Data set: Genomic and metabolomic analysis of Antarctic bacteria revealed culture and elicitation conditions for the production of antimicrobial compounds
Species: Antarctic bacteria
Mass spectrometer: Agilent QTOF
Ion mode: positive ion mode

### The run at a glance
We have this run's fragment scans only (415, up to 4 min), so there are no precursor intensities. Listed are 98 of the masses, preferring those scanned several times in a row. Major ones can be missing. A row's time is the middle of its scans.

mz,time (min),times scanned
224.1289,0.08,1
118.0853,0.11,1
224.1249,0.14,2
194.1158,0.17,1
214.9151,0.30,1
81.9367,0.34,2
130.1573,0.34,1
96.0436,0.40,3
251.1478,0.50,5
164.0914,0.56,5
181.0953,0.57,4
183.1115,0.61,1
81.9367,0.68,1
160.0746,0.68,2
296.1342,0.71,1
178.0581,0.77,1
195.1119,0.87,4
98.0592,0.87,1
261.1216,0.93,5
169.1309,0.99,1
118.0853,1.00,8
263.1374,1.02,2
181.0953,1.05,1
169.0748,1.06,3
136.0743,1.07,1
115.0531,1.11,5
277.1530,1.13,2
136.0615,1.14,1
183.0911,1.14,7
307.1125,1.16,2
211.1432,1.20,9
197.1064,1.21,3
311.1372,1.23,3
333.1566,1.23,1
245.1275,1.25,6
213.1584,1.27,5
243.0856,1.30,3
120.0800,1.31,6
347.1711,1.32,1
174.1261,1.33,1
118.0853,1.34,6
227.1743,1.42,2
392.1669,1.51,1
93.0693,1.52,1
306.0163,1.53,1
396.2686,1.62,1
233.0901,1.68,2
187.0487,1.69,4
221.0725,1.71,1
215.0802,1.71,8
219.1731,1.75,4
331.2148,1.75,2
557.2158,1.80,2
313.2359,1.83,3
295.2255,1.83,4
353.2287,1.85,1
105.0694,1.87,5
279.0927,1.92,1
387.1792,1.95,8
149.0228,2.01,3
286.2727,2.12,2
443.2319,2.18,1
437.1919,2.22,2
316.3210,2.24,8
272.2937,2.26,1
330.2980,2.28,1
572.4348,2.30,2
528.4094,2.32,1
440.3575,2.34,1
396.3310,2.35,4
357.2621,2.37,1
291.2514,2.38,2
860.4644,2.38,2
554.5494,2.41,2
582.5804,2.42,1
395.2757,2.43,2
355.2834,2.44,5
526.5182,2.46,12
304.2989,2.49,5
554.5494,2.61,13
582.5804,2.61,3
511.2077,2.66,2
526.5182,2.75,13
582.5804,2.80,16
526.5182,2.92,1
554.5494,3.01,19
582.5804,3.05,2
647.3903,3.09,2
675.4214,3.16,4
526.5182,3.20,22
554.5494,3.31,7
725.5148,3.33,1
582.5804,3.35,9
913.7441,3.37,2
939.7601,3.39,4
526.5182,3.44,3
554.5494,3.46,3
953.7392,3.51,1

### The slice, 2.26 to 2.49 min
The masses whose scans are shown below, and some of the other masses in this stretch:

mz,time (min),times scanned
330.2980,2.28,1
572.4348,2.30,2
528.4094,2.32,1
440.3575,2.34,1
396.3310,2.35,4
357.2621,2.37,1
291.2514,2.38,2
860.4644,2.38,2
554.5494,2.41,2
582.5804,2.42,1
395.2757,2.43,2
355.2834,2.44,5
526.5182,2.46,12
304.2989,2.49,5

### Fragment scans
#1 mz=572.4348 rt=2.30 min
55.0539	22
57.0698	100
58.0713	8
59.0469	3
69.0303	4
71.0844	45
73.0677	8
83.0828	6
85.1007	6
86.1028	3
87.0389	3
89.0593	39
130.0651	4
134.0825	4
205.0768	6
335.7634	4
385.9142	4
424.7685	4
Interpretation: [M+NH4]+ of C28H58O10; a weak lead is CCCCCCCCCCOCCOCCOCCOCCOCCOCCOCCOCCOCCO or something close to it. Likely class: Organooxygen compounds.
Peak formulas, by exact mass:
- 55.0539 = C4H7+
- 57.0698 = C4H9+
- 71.0844 = C5H11+
- 85.1007 = C6H13+
- 89.0593 = C4H9O2+

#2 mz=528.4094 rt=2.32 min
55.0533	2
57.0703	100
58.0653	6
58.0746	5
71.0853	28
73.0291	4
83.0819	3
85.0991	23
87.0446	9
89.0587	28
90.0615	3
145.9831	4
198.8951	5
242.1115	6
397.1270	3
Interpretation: [M+NH4]+ of C26H54O9; a weak lead is CCCCCCCCCCOCCOCCOCCOCCOCCOCCOCCOCCO or something close to it. Likely class: Organooxygen compounds.
Peak formulas, by exact mass:
- 57.0703 = C4H9+
- 71.0853 = C5H11+
- 73.0291 = C3H5O2+
- 87.0446 = C4H7O2+
- 89.0587 = C4H9O2+

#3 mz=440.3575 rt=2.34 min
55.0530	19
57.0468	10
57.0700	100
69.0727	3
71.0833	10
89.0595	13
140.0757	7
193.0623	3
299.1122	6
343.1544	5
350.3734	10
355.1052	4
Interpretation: C22H50NO7+; most likely C22H46O7 as [M+NH4]+. No structure assigned.
Possible structures for C22H46O7 [M+NH4]+ (probability):
- CCCCCCCCCCOCCOCCOCCOCCOCCOCCO 50%
- not listed 50%
Peak formulas, by exact mass:
- 55.0530 = C4H7+
- 57.0700 = C4H9+
- 89.0595 = C4H9O2+

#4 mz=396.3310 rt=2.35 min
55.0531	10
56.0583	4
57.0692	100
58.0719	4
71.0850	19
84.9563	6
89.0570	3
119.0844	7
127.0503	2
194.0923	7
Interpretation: Tentative composition C20H46NO6+.
Possible structures for C20H42O6 [M+NH4]+ (probability):
- 2-[2-[2-[2-(2-decoxyethoxy)ethoxy]ethoxy]ethoxy]ethanol, CCCCCCCCCCOCCOCCOCCOCCOCCO 16%
- CCCCC(CC)CCCOCCOCCOCCOCCOCCO 6%
- CCCCCCC(C)CCOCCOCCOCCOCCOCCO 4%
- not listed 74%
Peak formulas, by exact mass:
- 55.0531 = C4H7+
- 57.0692 = C4H9+
- 71.0850 = C5H11+
- 119.0844 = C9H11+

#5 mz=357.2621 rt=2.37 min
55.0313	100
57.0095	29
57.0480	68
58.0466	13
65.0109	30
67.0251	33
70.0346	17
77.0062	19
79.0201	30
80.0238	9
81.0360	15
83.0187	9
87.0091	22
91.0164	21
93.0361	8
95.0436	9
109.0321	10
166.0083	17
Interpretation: Tentative composition C20H37O5+. This scan alone may not settle the call. Some main peaks are unassigned, so the spectrum may be mixed.

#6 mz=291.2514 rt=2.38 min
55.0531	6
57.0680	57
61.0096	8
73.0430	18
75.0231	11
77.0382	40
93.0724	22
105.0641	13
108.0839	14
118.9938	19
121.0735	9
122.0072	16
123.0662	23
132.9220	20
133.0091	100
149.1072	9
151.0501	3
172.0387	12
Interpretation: Tentative composition C16H35O4+. This scan alone may not settle the call. Some main peaks are unassigned, so the spectrum may be mixed.

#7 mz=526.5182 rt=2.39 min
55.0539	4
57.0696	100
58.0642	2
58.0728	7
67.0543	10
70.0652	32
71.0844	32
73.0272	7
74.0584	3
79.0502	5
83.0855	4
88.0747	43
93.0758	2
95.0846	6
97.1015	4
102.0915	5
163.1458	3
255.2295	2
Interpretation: Composition C33H68NO3+; not identified further.
Peak formulas, by exact mass:
- 55.0539 = C4H7+
- 57.0696 = C4H9+
- 67.0543 = C5H7+
- 71.0844 = C5H11+
- 73.0272 = C3H5O2+
- 95.0846 = C7H11+

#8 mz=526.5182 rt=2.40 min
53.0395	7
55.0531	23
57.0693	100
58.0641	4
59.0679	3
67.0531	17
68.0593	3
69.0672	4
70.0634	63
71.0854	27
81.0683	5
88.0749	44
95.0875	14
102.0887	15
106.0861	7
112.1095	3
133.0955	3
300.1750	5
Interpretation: Composition C33H68NO3+; not identified further.
Peak formulas, by exact mass:
- 53.0395 = C4H5+
- 55.0531 = C4H7+
- 57.0693 = C4H9+
- 67.0531 = C5H7+
- 71.0854 = C5H11+
- 81.0683 = C6H9+

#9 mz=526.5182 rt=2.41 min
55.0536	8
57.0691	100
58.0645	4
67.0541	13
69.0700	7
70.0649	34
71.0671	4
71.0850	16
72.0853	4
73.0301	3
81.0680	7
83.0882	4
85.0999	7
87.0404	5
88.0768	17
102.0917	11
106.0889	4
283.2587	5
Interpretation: Composition C33H68NO3+; not identified further.
Peak formulas, by exact mass:
- 55.0536 = C4H7+
- 57.0691 = C4H9+
- 67.0541 = C5H7+
- 69.0700 = C5H9+
- 71.0850 = C5H11+
- 81.0680 = C6H9+
- 85.0999 = C6H13+

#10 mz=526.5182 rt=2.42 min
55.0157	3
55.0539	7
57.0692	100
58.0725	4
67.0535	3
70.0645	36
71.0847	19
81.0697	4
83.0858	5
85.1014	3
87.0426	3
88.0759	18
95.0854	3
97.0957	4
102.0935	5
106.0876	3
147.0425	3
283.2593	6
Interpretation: Composition C33H68NO3+; not identified further.
Peak formulas, by exact mass:
- 55.0539 = C4H7+
- 57.0692 = C4H9+
- 71.0847 = C5H11+
- 81.0697 = C6H9+
- 83.0858 = C6H11+

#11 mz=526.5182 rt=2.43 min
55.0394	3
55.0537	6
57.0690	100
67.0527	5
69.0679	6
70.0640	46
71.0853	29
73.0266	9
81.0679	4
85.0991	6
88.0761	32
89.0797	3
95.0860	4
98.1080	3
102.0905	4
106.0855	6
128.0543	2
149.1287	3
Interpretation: Composition C33H68NO3+; not identified further.
Peak formulas, by exact mass:
- 55.0537 = C4H7+
- 57.0690 = C4H9+
- 67.0527 = C5H7+
- 71.0853 = C5H11+
- 73.0266 = C3H5O2+

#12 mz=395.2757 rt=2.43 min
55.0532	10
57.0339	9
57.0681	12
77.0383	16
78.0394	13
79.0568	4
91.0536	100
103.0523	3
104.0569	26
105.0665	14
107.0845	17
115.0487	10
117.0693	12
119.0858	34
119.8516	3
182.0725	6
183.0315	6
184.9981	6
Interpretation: C23H39O5+; most likely C23H38O5 as [M+H]+. No structure assigned. This scan alone may not settle the call.
Possible structures for C23H38O5 [M+H]+ (probability):
- Gemeprost, CCCCC(C)(C)C(O)C=CC1C(O)CC(=O)C1CCCCC=CC(=O)OC 18%
- not listed 82%
Peak formulas, by exact mass:
- 55.0532 = C4H7+
- 57.0339 = C3H5O+
- 57.0681 = C4H9+
- 77.0383 = C6H5+
- 91.0536 = C7H7+
- 107.0845 = C8H11+
- 117.0693 = C9H9+
- 119.0858 = C9H11+

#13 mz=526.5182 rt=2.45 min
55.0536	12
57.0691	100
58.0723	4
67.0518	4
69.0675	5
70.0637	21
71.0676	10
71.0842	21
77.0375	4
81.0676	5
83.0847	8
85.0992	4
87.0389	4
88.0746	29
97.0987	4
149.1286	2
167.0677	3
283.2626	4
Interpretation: Composition C33H68NO3+; not identified further.
Peak formulas, by exact mass:
- 55.0536 = C4H7+
- 57.0691 = C4H9+
- 71.0842 = C5H11+
- 83.0847 = C6H11+
- 283.2626 = C18H35O2+

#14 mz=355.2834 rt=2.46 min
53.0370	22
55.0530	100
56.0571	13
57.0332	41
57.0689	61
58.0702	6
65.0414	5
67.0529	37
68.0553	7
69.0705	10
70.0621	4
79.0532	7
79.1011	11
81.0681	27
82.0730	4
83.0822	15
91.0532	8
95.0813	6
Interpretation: Composition C21H39O4+; not identified further.
Peak formulas, by exact mass:
- 53.0370 = C4H5+
- 55.0530 = C4H7+
- 57.0332 = C3H5O+
- 57.0689 = C4H9+
- 67.0529 = C5H7+
- 69.0705 = C5H9+
- 79.0532 = C6H7+
- 81.0681 = C6H9+
- 91.0532 = C7H7+

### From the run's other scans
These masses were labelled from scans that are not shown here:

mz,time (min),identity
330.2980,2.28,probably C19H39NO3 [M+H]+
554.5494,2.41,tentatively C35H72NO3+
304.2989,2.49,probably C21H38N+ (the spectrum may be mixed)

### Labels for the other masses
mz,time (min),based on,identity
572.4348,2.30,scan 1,"tentatively CCCCCCCCCCOCCOCCOCCOCCOCCOCCOCCOCCOCCO or an isomer, C28H58O10 [M+NH4]+, usually a lab contaminant"
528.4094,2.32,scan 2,"tentatively CCCCCCCCCCOCCOCCOCCOCCOCCOCCOCCOCCO or an isomer, C26H54O9 [M+NH4]+, usually a lab contaminant"
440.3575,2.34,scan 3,probably C22H46O7 [M+NH4]+
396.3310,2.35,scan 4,tentatively C20H46NO6+
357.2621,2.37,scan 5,tentatively C20H37O5+ (the spectrum may be mixed)
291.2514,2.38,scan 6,tentatively C16H35O4+ (the spectrum may be mixed)
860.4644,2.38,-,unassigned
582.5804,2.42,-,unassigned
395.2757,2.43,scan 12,probably C23H38O5 [M+H]+
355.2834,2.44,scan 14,C21H39O4+
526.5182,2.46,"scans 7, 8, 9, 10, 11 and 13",C33H68NO3+